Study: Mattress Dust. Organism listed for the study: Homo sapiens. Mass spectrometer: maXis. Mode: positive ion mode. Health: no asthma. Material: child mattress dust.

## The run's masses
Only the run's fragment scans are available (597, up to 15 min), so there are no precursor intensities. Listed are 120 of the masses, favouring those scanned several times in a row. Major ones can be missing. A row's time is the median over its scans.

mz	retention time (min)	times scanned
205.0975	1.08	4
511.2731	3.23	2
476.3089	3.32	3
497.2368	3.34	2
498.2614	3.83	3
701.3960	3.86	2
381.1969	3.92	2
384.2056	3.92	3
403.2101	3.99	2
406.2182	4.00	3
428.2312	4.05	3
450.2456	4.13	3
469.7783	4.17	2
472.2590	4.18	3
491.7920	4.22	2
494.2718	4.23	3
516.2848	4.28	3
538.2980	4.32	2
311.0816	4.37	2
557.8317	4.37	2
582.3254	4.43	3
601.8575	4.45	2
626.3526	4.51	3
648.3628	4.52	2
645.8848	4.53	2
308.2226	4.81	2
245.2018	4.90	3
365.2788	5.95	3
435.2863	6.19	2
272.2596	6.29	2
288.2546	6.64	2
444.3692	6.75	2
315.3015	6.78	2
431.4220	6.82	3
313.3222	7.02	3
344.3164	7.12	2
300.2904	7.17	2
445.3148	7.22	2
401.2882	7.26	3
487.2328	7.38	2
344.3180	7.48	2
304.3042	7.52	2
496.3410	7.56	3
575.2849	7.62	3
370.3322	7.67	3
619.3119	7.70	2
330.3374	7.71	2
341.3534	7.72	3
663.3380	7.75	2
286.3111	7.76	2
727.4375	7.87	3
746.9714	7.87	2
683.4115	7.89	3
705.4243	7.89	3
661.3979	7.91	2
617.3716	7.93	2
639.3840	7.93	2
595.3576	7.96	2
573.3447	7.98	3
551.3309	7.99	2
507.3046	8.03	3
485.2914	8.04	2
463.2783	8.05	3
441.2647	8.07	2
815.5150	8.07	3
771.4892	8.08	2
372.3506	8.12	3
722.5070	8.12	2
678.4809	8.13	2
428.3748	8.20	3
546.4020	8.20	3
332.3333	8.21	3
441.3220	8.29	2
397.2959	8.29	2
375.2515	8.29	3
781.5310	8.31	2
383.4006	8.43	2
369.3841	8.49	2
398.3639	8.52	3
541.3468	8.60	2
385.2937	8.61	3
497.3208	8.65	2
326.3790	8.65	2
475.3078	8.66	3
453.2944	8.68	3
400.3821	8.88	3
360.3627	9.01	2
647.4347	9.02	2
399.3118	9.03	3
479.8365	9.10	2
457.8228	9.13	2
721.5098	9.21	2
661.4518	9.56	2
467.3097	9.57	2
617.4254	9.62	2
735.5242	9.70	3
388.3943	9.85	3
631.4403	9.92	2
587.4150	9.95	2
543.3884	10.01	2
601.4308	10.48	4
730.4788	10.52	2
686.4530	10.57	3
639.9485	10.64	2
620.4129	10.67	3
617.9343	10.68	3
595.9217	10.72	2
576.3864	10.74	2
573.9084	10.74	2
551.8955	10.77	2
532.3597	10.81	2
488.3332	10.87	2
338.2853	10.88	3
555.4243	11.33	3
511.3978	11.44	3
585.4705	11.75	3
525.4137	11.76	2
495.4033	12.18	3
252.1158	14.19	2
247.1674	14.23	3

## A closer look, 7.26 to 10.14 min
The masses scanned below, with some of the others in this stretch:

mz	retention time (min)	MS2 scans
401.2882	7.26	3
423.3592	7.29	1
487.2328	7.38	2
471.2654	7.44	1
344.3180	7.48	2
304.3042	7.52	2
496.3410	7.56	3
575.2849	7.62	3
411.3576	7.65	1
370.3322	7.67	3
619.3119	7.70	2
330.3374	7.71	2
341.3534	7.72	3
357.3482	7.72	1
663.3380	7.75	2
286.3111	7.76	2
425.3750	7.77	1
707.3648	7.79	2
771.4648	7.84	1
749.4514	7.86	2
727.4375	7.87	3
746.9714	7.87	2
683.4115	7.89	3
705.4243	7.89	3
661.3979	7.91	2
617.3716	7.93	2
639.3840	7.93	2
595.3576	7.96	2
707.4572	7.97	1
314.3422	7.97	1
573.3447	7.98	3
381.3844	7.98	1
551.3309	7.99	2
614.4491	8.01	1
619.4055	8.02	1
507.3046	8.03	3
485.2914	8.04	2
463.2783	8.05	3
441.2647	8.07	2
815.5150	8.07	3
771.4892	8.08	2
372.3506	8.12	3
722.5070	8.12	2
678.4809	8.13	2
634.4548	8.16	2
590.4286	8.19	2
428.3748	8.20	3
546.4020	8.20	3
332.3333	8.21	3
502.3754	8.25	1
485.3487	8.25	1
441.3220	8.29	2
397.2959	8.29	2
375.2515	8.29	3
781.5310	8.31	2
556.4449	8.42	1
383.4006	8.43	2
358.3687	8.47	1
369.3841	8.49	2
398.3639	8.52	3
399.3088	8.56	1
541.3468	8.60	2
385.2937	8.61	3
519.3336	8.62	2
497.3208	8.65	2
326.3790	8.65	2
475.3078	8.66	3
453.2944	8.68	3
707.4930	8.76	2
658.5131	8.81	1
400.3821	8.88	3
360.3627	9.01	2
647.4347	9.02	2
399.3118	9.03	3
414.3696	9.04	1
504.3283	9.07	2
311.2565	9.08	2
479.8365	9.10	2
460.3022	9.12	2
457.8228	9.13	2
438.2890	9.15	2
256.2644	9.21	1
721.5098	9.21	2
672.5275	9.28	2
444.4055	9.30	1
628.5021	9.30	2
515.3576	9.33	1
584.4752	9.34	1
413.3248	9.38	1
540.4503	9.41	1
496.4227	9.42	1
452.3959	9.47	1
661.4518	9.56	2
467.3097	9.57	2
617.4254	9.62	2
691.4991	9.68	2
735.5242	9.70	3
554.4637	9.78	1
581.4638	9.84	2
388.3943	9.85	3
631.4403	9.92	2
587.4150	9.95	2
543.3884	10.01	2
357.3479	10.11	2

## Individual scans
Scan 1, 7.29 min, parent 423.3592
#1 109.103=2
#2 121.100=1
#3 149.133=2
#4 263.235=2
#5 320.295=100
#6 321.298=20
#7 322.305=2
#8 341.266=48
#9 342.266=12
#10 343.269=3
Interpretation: [M+H]+ of C25H46N2O3; a weak lead is CCCCCC=CCC=CCCCCCCCC(=O)NCCC[N+](C)(C)CC(=O)[O-] or something close to it.
Annotated peaks: 320.295: C21H38NO+

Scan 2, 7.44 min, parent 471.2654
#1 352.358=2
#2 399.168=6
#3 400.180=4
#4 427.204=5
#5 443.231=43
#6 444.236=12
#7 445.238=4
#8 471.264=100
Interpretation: The ion is C30H35N2O3+. Likely class: Benzopyrans.
Annotated peaks: 471.264: C30H35N2O3+ (precursor) | 443.231: C28H31N2O3+ (C2H4 lost) | 427.204: C27H27N2O3+ (C3H8 lost) | 399.168: C25H23N2O3+ (C5H12 lost)

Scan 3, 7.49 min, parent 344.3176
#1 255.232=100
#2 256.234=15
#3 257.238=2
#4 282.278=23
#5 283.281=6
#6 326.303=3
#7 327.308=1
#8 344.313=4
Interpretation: Ion formula probably C20H42NO3+.
Annotated peaks: 344.313: C20H42NO3+ (precursor) | 282.278: C18H36NO+ (C2H6O2 lost) | 255.232: C16H31O2+ (C4H11NO lost)

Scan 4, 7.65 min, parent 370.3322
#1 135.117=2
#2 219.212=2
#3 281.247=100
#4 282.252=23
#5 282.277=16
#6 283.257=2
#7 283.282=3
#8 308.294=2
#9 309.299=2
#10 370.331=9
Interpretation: Ion C22H44NO3+, likely [M]+ of C22H44NO3; structure open.
Chance of each structure for C22H44NO3 [M]+: CCCCCCC=CCCCCCCCC(=O)OCC[N+](C)(C)CCO (in silico): 0.19 | something else: 0.81
Annotated peaks: 370.331: C22H44NO3+ (precursor) | 282.277: C18H36NO+ (C4H8O2 lost) | 281.247: C18H33O2+ (C4H11NO lost)

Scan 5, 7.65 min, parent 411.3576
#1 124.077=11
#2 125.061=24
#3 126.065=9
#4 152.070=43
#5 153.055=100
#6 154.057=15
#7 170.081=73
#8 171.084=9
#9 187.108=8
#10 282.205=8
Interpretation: The ion is C24H47N2O3+. Another ion of the same compound would help confirm this.
Annotated peaks: 282.205: C16H28NO3+ | 187.108: C8H15N2O3+ | 170.081: C8H12NO3+ | 153.055: C8H9O3+ | 152.070: C8H10NO2+ | 125.061: C7H9O2+ | 124.077: C7H10NO+

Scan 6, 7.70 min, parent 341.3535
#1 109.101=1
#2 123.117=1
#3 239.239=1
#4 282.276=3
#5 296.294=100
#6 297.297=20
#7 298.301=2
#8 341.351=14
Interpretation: Likely N-[3-(dimethylamino)propyl]hexadecanamide, CCCCCCCCCCCCCCCC(=O)NCCCN(C)C or a close isomer (C21H44N2O, [M+H]+).
Annotated peaks: 341.351: C21H45N2O+ (precursor) | 296.294: C19H38NO+ (C2H7N lost)

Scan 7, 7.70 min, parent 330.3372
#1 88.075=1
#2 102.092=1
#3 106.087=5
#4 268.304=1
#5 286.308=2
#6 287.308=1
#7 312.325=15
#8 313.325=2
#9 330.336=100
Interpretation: The ion is C20H44NO2+.
Annotated peaks: 330.336: C20H44NO2+ (precursor) | 312.325: C20H42NO+ (H2O lost) | 286.308: C18H40NO+ (C2H4O lost)

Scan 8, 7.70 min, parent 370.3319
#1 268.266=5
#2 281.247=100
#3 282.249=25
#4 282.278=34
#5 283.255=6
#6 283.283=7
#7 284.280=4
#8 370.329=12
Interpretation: Ion C22H44NO3+, likely [M]+ of C22H44NO3; structure open.
Chance of each structure for C22H44NO3 [M]+: CCCCCCC=CCCCCCCCC(=O)OCC[N+](C)(C)CCO (in silico): 0.19 | something else: 0.81
Annotated peaks: 370.329: C22H44NO3+ (precursor) | 282.278: C18H36NO+ (C4H8O2 lost) | 281.247: C18H33O2+ (C4H11NO lost) | 268.266: C17H34NO+

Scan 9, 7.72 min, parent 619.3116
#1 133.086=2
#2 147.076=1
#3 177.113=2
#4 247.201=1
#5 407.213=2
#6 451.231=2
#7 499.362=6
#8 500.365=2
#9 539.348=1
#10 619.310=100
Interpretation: Tentative formulas, best first: C27H53N2NaO8PS+ 0.12. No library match.

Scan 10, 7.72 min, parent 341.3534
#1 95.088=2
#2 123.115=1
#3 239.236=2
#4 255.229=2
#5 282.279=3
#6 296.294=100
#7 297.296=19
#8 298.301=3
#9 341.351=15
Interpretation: Likely N-[3-(dimethylamino)propyl]hexadecanamide, CCCCCCCCCCCCCCCC(=O)NCCCN(C)C or a close isomer (C21H44N2O, [M+H]+).
Annotated peaks: 341.351: C21H45N2O+ (precursor) | 296.294: C19H38NO+ (C2H7N lost)

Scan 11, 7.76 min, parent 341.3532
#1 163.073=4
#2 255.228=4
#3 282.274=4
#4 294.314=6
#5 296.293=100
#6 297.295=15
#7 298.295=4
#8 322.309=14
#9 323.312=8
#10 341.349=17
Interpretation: Ion C21H45N2O+, likely [M+H]+ of C21H44N2O; structure open.
Chance of each structure for C21H44N2O [M+H]+: N-[3-(dimethylamino)propyl]hexadecanamide, CCCCCCCCCCCCCCCC(=O)NCCCN(C)C: 0.46 | N-[2-(dimethylamino)ethyl]heptadecanamide, CCCCCCCCCCCCCCCCC(=O)NCCN(C)C: 0.05 | something else: 0.49
Annotated peaks: 341.349: C21H45N2O+ (precursor) | 296.293: C19H38NO+ (C2H7N lost) | 294.314: C20H40N+ (CH5NO lost)

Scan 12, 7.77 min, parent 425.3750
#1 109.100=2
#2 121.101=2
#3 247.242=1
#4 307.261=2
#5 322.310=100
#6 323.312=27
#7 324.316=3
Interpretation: [M+H]+ of C25H48N2O3; a weak lead is CCCCCCCCC=CCCCCCCCC(=O)NCCC[N+](C)(C)CC(=O)[O-] or something close to it.
Annotated peaks: 322.310: C21H40NO+

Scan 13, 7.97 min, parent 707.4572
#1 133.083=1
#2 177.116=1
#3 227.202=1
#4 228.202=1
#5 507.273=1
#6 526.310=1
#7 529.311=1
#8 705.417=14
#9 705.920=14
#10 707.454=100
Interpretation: Ion formula probably C34H68NaO13+. This scan alone may not settle the call.

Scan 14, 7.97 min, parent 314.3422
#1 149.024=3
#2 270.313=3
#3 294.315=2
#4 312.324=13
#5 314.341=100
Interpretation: The ion is C20H44NO+.

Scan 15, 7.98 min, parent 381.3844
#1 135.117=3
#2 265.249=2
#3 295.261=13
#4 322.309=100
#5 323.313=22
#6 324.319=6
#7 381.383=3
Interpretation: Ion C24H49N2O+, likely [M]+ of C24H49N2O; structure open.
Chance of each structure for C24H49N2O [M]+: trimethyl-[3-[[(Z)-octadec-9-enoyl]amino]propyl]azanium, CCCCCCCCC=CCCCCCCCC(=O)NCCC[N+](C)(C)C: 0.28 | something else: 0.72
Annotated peaks: 381.383: C24H49N2O+ (precursor) | 322.309: C21H40NO+ (C3H9N lost)

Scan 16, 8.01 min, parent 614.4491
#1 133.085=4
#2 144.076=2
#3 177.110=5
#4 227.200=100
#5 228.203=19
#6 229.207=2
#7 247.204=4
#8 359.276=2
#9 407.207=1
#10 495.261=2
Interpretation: [M+NH4]+ of C30H60O11; a weak lead is CCCCCCCCCCCC(=O)OCCOCCOCCOCCOCCOCCOCCOCCOCCO or something close to it.
Annotated peaks: 247.204: C17H27O+ | 227.200: C14H27O2+

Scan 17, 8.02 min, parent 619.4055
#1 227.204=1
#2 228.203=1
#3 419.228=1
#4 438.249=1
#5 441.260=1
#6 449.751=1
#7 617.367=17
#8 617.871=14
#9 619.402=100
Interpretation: Comes out with scan 16, and together they fit one molecule, C30H60O11, as [M+NH4]+ there and [M+Na]+ here. That would make the ion C30H60NaO11+.

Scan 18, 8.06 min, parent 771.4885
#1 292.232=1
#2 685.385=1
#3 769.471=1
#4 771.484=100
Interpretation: Ion formula probably C39H72NaO13+. Another ion of the same compound would help confirm this.

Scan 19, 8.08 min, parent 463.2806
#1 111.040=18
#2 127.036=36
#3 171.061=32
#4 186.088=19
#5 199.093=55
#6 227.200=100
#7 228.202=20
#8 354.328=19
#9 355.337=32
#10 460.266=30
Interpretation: Ion formula probably C23H44O7P+. Another ion of the same compound would help confirm this.

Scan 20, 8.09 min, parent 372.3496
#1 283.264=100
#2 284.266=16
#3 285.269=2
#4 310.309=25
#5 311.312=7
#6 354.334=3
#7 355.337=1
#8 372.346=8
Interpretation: Ion C22H46NO3+, likely [M+H]+ of C22H45NO3; structure open.
Chance of each structure for C22H46NO3 [M]+: 2-hexadecanoyloxyethyl-(2-hydroxyethyl)-dimethylazanium, CCCCCCCCCCCCCCCC(=O)OCC[N+](C)(C)CCO: 0.11 | something else: 0.89
Annotated peaks: 372.346: C22H46NO3+ (precursor) | 310.309: C20H40NO+ (C2H6O2 lost) | 283.264: C18H35O2+ (C4H11NO lost)

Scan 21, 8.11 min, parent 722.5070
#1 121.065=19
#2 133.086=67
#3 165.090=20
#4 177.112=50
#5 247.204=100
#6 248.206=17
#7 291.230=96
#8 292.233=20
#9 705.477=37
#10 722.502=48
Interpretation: [M+NH4]+ of C37H68O12; a weak lead is CCCCCCCCCc1ccc(OCCOCCOCCOCCOCCOCCOCCOCCOCCOCCOCCO)cc1 or something close to it. Likely class: Phenol ethers.
Chance of each structure for C37H68O12 [M+NH4]+: CCCCCCCCCc1ccc(OCCOCCOCCOCCOCCOCCOCCOCCOCCOCCOCCO)cc1: 0.39 | CCCCCCC(C)(C)c1ccc(OCCOCCOCCOCCOCCOCCOCCOCCOCCOCCOCCO)cc1: 0.05 | CCC(C)CCC(CC)c1ccc(OCCOCCOCCOCCOCCOCCOCCOCCOCCOCCOCCO)cc1: 0.05 | CCCCCC(C)(CC)c1ccc(OCCOCCOCCOCCOCCOCCOCCOCCOCCOCCOCCO)cc1: 0.04 | something else: 0.47
Annotated peaks: 705.477: C37H69O12+ (NH3 lost) | 291.230: C19H31O2+ | 247.204: C17H27O+ | 165.090: C10H13O2+ | 121.065: C8H9O+

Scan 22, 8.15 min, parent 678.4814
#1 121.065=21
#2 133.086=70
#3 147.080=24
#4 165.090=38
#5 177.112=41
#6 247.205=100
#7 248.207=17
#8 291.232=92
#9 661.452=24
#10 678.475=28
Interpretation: [M+NH4]+ of C35H64O11; a weak lead is CCCCCCCCCc1ccc(OCCOCCOCCOCCOCCOCCOCCOCCOCCOCCO)cc1 or something close to it.
Chance of each structure for C35H64O11 [M+NH4]+: CCCCCCCCCc1ccc(OCCOCCOCCOCCOCCOCCOCCOCCOCCOCCO)cc1: 0.27 | CCCCCCC(C)(C)c1ccc(OCCOCCOCCOCCOCCOCCOCCOCCOCCOCCO)cc1: 0.16 | CC(C)CC(C)CC(C)c1ccc(OCCOCCOCCOCCOCCOCCOCCOCCOCCOCCO)cc1: 0.04 | something else: 0.53
Annotated peaks: 678.475: C35H68NO11+ (precursor) | 661.452: C35H65O11+ (NH3 lost) | 291.232: C19H31O2+ | 247.205: C17H27O+ | 165.090: C10H13O2+ | 147.080: C10H11O+ | 121.065: C8H9O+

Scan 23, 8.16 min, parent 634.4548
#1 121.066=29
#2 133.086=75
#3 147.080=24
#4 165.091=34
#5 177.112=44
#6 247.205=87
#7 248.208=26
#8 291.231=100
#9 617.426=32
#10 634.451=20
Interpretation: Tentatively Nonoxynol-9, CCCCCCCCCc1ccc(OCCOCCOCCOCCOCCOCCOCCOCCOCCO)cc1 (C33H60O10, [M+NH4]+).
Chance of each structure for C33H60O10 [M+NH4]+: Nonoxynol-9, CCCCCCCCCc1ccc(OCCOCCOCCOCCOCCOCCOCCOCCOCCO)cc1: 0.53 | CCC(C)CCC(CC)c1ccc(OCCOCCOCCOCCOCCOCCOCCOCCOCCO)cc1: 0.07 | CCC(C)CC(C)(CC)c1ccc(OCCOCCOCCOCCOCCOCCOCCOCCOCCO)cc1: 0.06 | CCCCCCC(C)(C)c1ccc(OCCOCCOCCOCCOCCOCCOCCOCCOCCO)cc1: 0.05 | something else: 0.29
Annotated peaks: 634.451: C33H64NO10+ (precursor) | 617.426: C33H61O10+ (NH3 lost) | 291.231: C19H31O2+ | 247.205: C17H27O+ | 165.091: C10H13O2+ | 147.080: C10H11O+ | 121.066: C8H9O+

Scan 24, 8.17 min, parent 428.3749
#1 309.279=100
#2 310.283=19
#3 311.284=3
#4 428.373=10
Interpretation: [M]+ of C25H50NO4; a weak lead is CCCCCCCCC=CCCCCCCCC(=O)OCC[N+](C)(CCO)CCO or something close to it.
Annotated peaks: 428.373: C25H50NO4+ (precursor) | 309.279: C20H37O2+

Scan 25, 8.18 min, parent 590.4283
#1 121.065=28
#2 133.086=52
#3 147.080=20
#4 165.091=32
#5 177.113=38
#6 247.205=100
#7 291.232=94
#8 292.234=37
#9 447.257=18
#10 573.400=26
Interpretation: [M+NH4]+ of C31H56O9; a weak lead is CCCCCCCCCc1ccc(OCCOCCOCCOCCOCCOCCOCCOCCO)cc1 or something close to it.
Chance of each structure for C31H56O9 [M+NH4]+: CCCCCCC(C)(C)c1ccc(OCCOCCOCCOCCOCCOCCOCCOCCO)cc1: 0.19 | CCCCCCCCCc1ccc(OCCOCCOCCOCCOCCOCCOCCOCCO)cc1: 0.19 | something else: 0.62
Annotated peaks: 573.400: C31H57O9+ (NH3 lost) | 447.257: C22H39O9+ | 291.232: C19H31O2+ | 247.205: C17H27O+ | 165.091: C10H13O2+ | 147.080: C10H11O+ | 121.065: C8H9O+

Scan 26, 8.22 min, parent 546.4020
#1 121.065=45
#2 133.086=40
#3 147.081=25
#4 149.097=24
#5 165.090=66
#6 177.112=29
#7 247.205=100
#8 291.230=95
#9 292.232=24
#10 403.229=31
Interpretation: [M+NH4]+ of C29H52O8; a weak lead is CCCCCCCCCc1ccc(OCCOCCOCCOCCOCCOCCOCCO)cc1 or something close to it.
Chance of each structure for C29H52O8 [M+NH4]+: CCCCCCCCCc1ccc(OCCOCCOCCOCCOCCOCCOCCO)cc1: 0.21 | CCCCCCC(C)(C)c1ccc(OCCOCCOCCOCCOCCOCCOCCO)cc1: 0.18 | something else: 0.61
Annotated peaks: 403.229: C20H35O8+ | 291.230: C19H31O2+ | 247.205: C17H27O+ | 165.090: C10H13O2+ | 149.097: C10H13O+ | 147.081: C10H11O+ | 121.065: C8H9O+

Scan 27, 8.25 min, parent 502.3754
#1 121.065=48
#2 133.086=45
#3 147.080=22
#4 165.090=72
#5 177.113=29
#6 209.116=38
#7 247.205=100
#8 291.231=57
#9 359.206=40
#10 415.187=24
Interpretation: [M+NH4]+ of C27H48O7; a weak lead is CCCCCCCCCc1ccc(OCCOCCOCCOCCOCCOCCO)cc1 or something close to it. Likely class: Benzene and substituted derivatives.
Chance of each structure for C27H48O7 [M+NH4]+: CCCCCCCCCc1ccc(OCCOCCOCCOCCOCCOCCO)cc1: 0.37 | CCCCCCC(C)(C)c1ccc(OCCOCCOCCOCCOCCOCCO)cc1: 0.29 | CCC(C)CCC(CC)c1ccc(OCCOCCOCCOCCOCCOCCO)cc1: 0.04 | something else: 0.30
Annotated peaks: 359.206: C18H31O7+ | 247.205: C17H27O+ | 209.116: C12H17O3+ | 165.090: C10H13O2+ | 147.080: C10H11O+ | 121.065: C8H9O+

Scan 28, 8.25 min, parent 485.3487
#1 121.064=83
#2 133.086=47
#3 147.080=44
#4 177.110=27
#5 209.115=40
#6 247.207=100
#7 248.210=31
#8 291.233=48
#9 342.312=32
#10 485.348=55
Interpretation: Elutes with scan 27, and together they fit one molecule, C27H48O7, as [M+NH4]+ there and [M+H]+ here. That would make the ion C27H49O7+.
Chance of each structure for C27H48O7 [M+H]+: CCCCCCCCCc1ccc(OCCOCCOCCOCCOCCOCCO)cc1: 0.44 | CCCCCCC(C)(C)c1ccc(OCCOCCOCCOCCOCCOCCO)cc1: 0.11 | CCCCCCCCCc1ccccc1OCCOCCOCCOCCOCCOCCO: 0.09 | CCC(C)CCC(CC)c1ccc(OCCOCCOCCOCCOCCOCCO)cc1: 0.05 | something else: 0.31
Annotated peaks: 485.348: C27H49O7+ (precursor) | 291.233: C19H31O2+ | 247.207: C17H27O+ | 209.115: C12H17O3+ | 147.080: C10H11O+ | 121.064: C8H9O+

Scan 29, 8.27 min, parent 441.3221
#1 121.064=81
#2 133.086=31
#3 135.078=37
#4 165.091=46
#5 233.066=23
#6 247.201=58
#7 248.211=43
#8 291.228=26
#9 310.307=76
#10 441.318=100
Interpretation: Tentatively CCCCCCCCCc1ccc(OCCOCCOCCOCCOCCO)cc1 (C25H44O6, [M+H]+).
Chance of each structure for C25H44O6 [M+H]+: CCCCCCCCCc1ccc(OCCOCCOCCOCCOCCO)cc1: 0.54 | something else: 0.46
Annotated peaks: 441.318: C25H45O6+ (precursor) | 291.228: C19H31O2+ | 165.091: C10H13O2+ | 121.064: C8H9O+

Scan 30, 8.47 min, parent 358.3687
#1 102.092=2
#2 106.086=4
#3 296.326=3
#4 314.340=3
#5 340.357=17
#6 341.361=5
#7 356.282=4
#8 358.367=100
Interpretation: The ion is C22H48NO2+.
Annotated peaks: 358.367: C22H48NO2+ (precursor) | 340.357: C22H46NO+ (H2O lost) | 314.340: C20H44NO+ (C2H4O lost)

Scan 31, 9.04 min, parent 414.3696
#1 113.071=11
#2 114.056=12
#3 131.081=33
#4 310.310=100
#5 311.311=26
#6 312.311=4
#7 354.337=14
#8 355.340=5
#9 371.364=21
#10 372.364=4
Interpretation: Ion C23H48N3O3+, likely [M+H]+ of C23H47N3O3; structure open.
Chance of each structure for C23H47N3O3 [M+H]+: N-[2-[carbamoyl(2-hydroxyethyl)amino]ethyl]octadecanamide, CCCCCCCCCCCCCCCCCC(=O)NCCN(CCO)C(N)=O: 0.48 | something else: 0.52
Annotated peaks: 371.364: C22H47N2O2+ (HNCO lost) | 354.337: C22H44NO2+ (CH4N2O lost) | 310.310: C20H40NO+ | 131.081: C5H11N2O2+ | 114.056: C5H8NO2+ | 113.071: C5H9N2O+

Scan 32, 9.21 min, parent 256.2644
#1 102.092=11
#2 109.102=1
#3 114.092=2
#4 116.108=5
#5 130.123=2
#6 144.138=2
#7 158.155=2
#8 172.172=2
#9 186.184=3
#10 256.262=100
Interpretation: Ion C16H34NO+, likely [M+H]+ of C16H33NO; structure open.
Chance of each structure for C16H33NO [M+H]+: Palmitamide, CCCCCCCCCCCCCCCC(N)=O: 0.10 | N,N-dimethyltetradecanamide, CCCCCCCCCCCCCC(=O)N(C)C: 0.05 | N-methylpentadecanamide, CCCCCCCCCCCCCCC(=O)NC: 0.04 | something else: 0.81
Annotated peaks: 256.262: C16H34NO+ (precursor) | 186.184: C11H24NO+ (C5H10 lost) | 158.155: C9H20NO+ (C7H14 lost) | 144.138: C8H18NO+ | 130.123: C7H16NO+ | 116.108: C6H14NO+ | 114.092: C6H12NO+ | 109.102: C8H13+ | 102.092: C5H12NO+

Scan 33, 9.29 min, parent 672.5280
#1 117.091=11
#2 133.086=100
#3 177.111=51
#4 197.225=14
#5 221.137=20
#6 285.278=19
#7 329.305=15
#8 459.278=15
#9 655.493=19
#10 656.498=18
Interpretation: [M+NH4]+ of C34H70O11; a weak lead is CCCCCCCCCCCCCCOCCOCCOCCOCCOCCOCCOCCOCCOCCOCCO or something close to it. Likely class: Organooxygen compounds.
Annotated peaks: 656.498: C33H70NO11+ (CH4 lost) | 655.493: C34H71O11+ (NH3 lost) | 459.278: C20H43O11+ | 329.305: C20H41O3+ | 285.278: C18H37O2+ | 221.137: C10H21O5+ | 197.225: C14H29+ | 117.091: C6H13O2+

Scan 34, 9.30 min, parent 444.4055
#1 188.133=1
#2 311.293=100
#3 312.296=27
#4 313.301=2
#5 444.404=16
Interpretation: Ion formula probably C26H54NO4+.
Chance of each structure for C26H54NO4 [M]+: CCCCCCCCCCCCCCCCCC(=O)OCC[N+](C)(C)CCOCCO (in silico): 0.11 | something else: 0.89
Annotated peaks: 444.404: C26H54NO4+ (precursor) | 311.293: C20H39O2+

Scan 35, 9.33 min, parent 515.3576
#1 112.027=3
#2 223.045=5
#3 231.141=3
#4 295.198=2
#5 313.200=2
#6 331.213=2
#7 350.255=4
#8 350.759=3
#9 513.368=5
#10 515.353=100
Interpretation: Ion formula probably C26H52NaO8+. This scan alone may not settle the call.

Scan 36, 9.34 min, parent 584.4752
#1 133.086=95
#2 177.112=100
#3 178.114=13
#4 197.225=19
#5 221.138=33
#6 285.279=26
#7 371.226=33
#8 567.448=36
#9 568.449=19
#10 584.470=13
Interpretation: [M+NH4]+ of C30H62O9; a weak lead is CCCCCCCCCCCCCCOCCOCCOCCOCCOCCOCCOCCOCCO or something close to it. Likely class: Organooxygen compounds.
Annotated peaks: 584.470: C30H66NO9+ (precursor) | 567.448: C30H63O9+ (NH3 lost) | 371.226: C16H35O9+ | 285.279: C18H37O2+ | 221.138: C10H21O5+ | 197.225: C14H29+

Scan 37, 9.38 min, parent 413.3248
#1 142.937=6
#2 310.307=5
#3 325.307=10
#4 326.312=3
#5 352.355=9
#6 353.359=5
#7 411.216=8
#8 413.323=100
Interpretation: Ion formula probably C22H46NaO5+. Another ion of the same compound would help confirm this.

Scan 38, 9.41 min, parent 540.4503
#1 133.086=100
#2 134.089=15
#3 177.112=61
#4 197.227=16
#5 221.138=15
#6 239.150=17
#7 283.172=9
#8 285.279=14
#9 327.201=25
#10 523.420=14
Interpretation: Ion C28H62NO8+, likely [M+NH4]+ of C28H58O8; structure open. This scan alone may not settle the call.
Chance of each structure for C28H58O8 [M+NH4]+: CCCCCCCCCCCCCCOCCOCCOCCOCCOCCOCCOCCO: 0.36 | something else: 0.64
Annotated peaks: 523.420: C28H59O8+ (NH3 lost) | 327.201: C14H31O8+ | 285.279: C18H37O2+ | 239.150: C10H23O6+ | 197.227: C14H29+

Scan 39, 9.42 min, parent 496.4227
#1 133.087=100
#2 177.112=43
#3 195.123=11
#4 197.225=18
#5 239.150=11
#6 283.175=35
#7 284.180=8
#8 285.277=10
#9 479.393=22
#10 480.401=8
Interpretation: Ion C26H58NO7+, likely [M+NH4]+ of C26H54O7; structure open. This scan alone may not settle the call.
Chance of each structure for C26H54O7 [M+NH4]+: 3,6,9,12,15,18-Hexaoxadotriacontan-1-ol, CCCCCCCCCCCCCCOCCOCCOCCOCCOCCOCCO: 0.31 | CCCCCCCCCCCCC(C)OCCOCCOCCOCCOCCOCCO (in silico): 0.05 | something else: 0.64
Annotated peaks: 479.393: C26H55O7+ (NH3 lost) | 283.175: C12H27O7+ | 239.150: C10H23O6+ | 197.225: C14H29+ | 195.123: C8H19O5+

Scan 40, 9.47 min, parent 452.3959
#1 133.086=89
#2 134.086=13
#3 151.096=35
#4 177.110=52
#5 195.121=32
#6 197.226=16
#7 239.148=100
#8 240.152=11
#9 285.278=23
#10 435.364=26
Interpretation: Ion C24H54NO6+, likely [M+NH4]+ of C24H50O6; structure open.
Chance of each structure for C24H50O6 [M+NH4]+: CCCCCCCCCCCCCCOCCOCCOCCOCCOCCO: 0.43 | CCCCCCCCCCCCC(C)OCCOCCOCCOCCOCCO (in silico): 0.05 | something else: 0.52
Annotated peaks: 435.364: C24H51O6+ (NH3 lost) | 239.148: C10H23O6+ | 197.226: C14H29+ | 195.121: C8H19O5+ | 151.096: C6H15O4+

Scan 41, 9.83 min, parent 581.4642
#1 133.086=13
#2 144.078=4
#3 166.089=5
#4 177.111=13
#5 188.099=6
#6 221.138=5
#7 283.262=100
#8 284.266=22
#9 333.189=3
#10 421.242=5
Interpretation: [M+H]+ of C31H64O9; a weak lead is CCCCCCCCCCCCCCCOCCOCCOCCOCCOCCOCCOCCOCCO or something close to it.
Annotated peaks: 283.262: C18H35O2+

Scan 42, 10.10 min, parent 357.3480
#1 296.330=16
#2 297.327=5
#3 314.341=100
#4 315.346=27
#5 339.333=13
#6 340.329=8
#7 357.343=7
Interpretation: Mass differences fit HNCO to 314.341. Tentative formulas, best first: C21H45N2O2+ 0.56. The first would be C21H44N2O2 as [M+H]+. Assuming C21H45N2O2+: fragments: 339.333 C21H43N2O+, 314.341 C20H44NO+, 297.327 C19H41N2+, 296.330 C20H42N+. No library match.

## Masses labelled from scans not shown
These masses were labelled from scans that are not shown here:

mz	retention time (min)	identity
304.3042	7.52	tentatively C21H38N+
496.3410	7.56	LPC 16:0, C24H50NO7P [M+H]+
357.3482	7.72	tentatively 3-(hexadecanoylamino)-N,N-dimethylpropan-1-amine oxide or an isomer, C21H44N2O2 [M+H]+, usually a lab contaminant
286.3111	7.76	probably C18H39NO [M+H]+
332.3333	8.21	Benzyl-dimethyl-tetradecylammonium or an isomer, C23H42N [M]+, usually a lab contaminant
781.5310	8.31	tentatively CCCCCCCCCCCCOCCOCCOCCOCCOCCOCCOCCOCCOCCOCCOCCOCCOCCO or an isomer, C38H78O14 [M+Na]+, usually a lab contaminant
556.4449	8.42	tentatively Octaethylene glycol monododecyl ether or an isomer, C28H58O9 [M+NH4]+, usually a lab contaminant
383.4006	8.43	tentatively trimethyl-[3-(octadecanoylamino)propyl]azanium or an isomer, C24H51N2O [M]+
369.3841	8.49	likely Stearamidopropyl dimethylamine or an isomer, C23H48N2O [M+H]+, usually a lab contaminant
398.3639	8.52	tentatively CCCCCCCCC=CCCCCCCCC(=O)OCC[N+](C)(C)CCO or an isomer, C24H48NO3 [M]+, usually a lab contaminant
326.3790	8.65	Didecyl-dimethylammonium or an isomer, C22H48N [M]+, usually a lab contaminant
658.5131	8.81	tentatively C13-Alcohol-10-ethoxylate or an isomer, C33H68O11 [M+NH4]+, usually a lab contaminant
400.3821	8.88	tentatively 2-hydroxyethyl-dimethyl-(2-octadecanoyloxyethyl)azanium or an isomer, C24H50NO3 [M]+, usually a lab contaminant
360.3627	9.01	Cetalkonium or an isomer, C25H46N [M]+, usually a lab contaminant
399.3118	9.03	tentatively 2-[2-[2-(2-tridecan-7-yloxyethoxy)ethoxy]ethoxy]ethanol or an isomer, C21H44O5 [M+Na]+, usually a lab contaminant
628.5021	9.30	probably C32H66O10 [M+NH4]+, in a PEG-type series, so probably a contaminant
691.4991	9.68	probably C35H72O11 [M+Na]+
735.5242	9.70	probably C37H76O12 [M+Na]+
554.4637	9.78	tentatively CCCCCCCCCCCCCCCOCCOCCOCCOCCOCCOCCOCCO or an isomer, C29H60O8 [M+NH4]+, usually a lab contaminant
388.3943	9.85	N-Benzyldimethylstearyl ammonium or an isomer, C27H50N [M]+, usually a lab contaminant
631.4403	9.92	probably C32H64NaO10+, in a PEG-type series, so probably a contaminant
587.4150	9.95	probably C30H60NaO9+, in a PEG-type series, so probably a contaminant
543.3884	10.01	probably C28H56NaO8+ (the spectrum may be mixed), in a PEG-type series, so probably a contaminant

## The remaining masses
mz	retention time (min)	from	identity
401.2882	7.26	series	probably an ethoxylated polymer, in a series 44.026 Da apart in neutral mass
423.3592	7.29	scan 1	tentatively CCCCCC=CCC=CCCCCCCCC(=O)NCCC[N+](C)(C)CC(=O)[O-] or an isomer, C25H46N2O3 [M+H]+
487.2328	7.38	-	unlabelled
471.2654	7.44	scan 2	C30H35N2O3+
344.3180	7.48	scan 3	tentatively C20H42NO3+
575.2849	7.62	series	probably an ethoxylated polymer, in a series 44.026 Da apart in neutral mass
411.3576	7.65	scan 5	probably C24H47N2O3+
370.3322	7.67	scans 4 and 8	probably C22H44NO3 [M]+
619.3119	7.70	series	probably an ethoxylated polymer, in a series 44.026 Da apart in neutral mass
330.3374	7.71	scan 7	C20H44NO2+
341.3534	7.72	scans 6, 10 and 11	likely N-[3-(dimethylamino)propyl]hexadecanamide or an isomer, C21H44N2O [M+H]+, usually a lab contaminant
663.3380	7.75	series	probably an ethoxylated polymer, in a series 44.026 Da apart in neutral mass
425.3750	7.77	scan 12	tentatively CCCCCCCCC=CCCCCCCCC(=O)NCCC[N+](C)(C)CC(=O)[O-] or an isomer, C25H48N2O3 [M+H]+, usually a lab contaminant
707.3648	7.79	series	probably an ethoxylated polymer, in a series 44.026 Da apart in neutral mass
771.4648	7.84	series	probably an ethoxylated polymer, in a series 44.026 Da apart in neutral mass
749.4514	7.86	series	probably an ethoxylated polymer, in a series 44.026 Da apart in neutral mass
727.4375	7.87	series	probably an ethoxylated polymer, in a series 44.026 Da apart in neutral mass
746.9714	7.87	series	probably an ethoxylated polymer, in a series 44.026 Da apart in neutral mass
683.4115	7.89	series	probably an ethoxylated polymer, in a series 44.026 Da apart in neutral mass
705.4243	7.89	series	probably an ethoxylated polymer, in a series 44.026 Da apart in neutral mass
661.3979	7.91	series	probably an ethoxylated polymer, in a series 44.026 Da apart in neutral mass
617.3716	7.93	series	probably an ethoxylated polymer, in a series 44.026 Da apart in neutral mass
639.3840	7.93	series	probably an ethoxylated polymer, in a series 44.026 Da apart in neutral mass
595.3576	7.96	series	probably an ethoxylated polymer, in a series 44.026 Da apart in neutral mass
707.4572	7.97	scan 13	tentatively C34H68NaO13+
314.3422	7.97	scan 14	probably C20H44NO+
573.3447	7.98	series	probably an ethoxylated polymer, in a series 44.026 Da apart in neutral mass
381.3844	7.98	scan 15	probably C24H49N2O [M]+
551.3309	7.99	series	probably an ethoxylated polymer, in a series 44.026 Da apart in neutral mass
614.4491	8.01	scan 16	tentatively CCCCCCCCCCCC(=O)OCCOCCOCCOCCOCCOCCOCCOCCOCCO or an isomer, C30H60O11 [M+NH4]+, usually a lab contaminant
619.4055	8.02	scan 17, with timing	probably [M+Na]+ of the molecule that gives 614.4491 (tentatively CCCCCCCCCCCC(=O)OCCOCCOCCOCCOCCOCCOCCOCCOCCO or an isomer), usually a lab contaminant
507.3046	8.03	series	probably an ethoxylated polymer, in a series 44.026 Da apart in neutral mass
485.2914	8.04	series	probably an ethoxylated polymer, in a series 44.026 Da apart in neutral mass
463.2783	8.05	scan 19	tentatively C23H44O7P+, in a PEG-type series, so probably a contaminant
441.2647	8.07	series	probably an ethoxylated polymer, in a series 44.026 Da apart in neutral mass
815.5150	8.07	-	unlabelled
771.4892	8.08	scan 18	tentatively C39H72NaO13+
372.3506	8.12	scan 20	probably C22H45NO3 [M+H]+
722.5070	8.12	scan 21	tentatively CCCCCCCCCc1ccc(OCCOCCOCCOCCOCCOCCOCCOCCOCCOCCOCCO)cc1 or an isomer, C37H68O12 [M+NH4]+, usually a lab contaminant
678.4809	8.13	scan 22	tentatively CCCCCCCCCc1ccc(OCCOCCOCCOCCOCCOCCOCCOCCOCCOCCO)cc1 or an isomer, C35H64O11 [M+NH4]+, usually a lab contaminant
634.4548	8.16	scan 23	tentatively Nonoxynol-9, C33H60O10 [M+NH4]+, usually a lab contaminant
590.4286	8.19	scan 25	tentatively CCCCCCCCCc1ccc(OCCOCCOCCOCCOCCOCCOCCOCCO)cc1 or an isomer, C31H56O9 [M+NH4]+, usually a lab contaminant
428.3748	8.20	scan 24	tentatively CCCCCCCCC=CCCCCCCCC(=O)OCC[N+](C)(CCO)CCO or an isomer, C25H50NO4 [M]+, usually a lab contaminant
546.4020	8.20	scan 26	tentatively CCCCCCCCCc1ccc(OCCOCCOCCOCCOCCOCCOCCO)cc1 or an isomer, C29H52O8 [M+NH4]+, usually a lab contaminant
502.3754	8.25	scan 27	tentatively CCCCCCCCCc1ccc(OCCOCCOCCOCCOCCOCCO)cc1 or an isomer, C27H48O7 [M+NH4]+, usually a lab contaminant
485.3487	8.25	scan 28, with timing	probably [M+H]+ of the molecule that gives 502.3754 (tentatively CCCCCCCCCc1ccc(OCCOCCOCCOCCOCCOCCO)cc1 or an isomer), usually a lab contaminant
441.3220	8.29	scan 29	tentatively CCCCCCCCCc1ccc(OCCOCCOCCOCCOCCO)cc1, C25H44O6 [M+H]+, usually a lab contaminant
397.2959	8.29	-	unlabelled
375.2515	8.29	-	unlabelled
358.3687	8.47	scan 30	C22H48NO2+
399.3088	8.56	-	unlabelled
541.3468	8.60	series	probably an ethoxylated polymer, in a series 44.026 Da apart in neutral mass
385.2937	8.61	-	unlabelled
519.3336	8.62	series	probably an ethoxylated polymer, in a series 44.026 Da apart in neutral mass
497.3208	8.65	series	probably an ethoxylated polymer, in a series 44.026 Da apart in neutral mass
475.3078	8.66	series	probably an ethoxylated polymer, in a series 44.026 Da apart in neutral mass
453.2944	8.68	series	probably an ethoxylated polymer, in a series 44.026 Da apart in neutral mass
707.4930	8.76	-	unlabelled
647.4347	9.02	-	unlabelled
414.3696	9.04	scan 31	probably C23H47N3O3 [M+H]+
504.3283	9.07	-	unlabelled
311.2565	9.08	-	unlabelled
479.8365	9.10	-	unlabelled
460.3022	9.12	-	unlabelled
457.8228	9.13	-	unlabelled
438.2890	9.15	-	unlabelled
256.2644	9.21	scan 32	probably C16H33NO [M+H]+
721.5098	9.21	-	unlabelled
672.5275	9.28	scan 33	tentatively CCCCCCCCCCCCCCOCCOCCOCCOCCOCCOCCOCCOCCOCCOCCO or an isomer, C34H70O11 [M+NH4]+, usually a lab contaminant
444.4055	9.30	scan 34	tentatively C26H54NO4+
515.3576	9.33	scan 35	tentatively C26H52NaO8+
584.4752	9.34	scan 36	tentatively CCCCCCCCCCCCCCOCCOCCOCCOCCOCCOCCOCCOCCO or an isomer, C30H62O9 [M+NH4]+, usually a lab contaminant
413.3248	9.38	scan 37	tentatively C22H46NaO5+
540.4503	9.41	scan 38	probably C28H58O8 [M+NH4]+, in a PEG-type series, so probably a contaminant
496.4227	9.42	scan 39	probably C26H54O7 [M+NH4]+, in a PEG-type series, so probably a contaminant
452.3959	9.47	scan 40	probably C24H50O6 [M+NH4]+, in a PEG-type series, so probably a contaminant
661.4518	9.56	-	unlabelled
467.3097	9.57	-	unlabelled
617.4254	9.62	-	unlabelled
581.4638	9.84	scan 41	tentatively CCCCCCCCCCCCCCCOCCOCCOCCOCCOCCOCCOCCOCCO or an isomer, C31H64O9 [M+H]+, usually a lab contaminant
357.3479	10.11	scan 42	unlabelled

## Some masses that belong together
- At 8.01 min, 2 masses probably come from one molecule, tentatively CCCCCCCCCCCC(=O)OCCOCCOCCOCCOCCOCCOCCOCCOCCO or an isomer (C30H60O11), usually a lab contaminant: 614.4491 [M+NH4]+ and 619.4055 [M+Na]+.
- At 8.25 min, 2 masses probably come from one molecule, tentatively CCCCCCCCCc1ccc(OCCOCCOCCOCCOCCOCCO)cc1 or an isomer (C27H48O7), usually a lab contaminant: 502.3754 [M+NH4]+ and 485.3487 [M+H]+.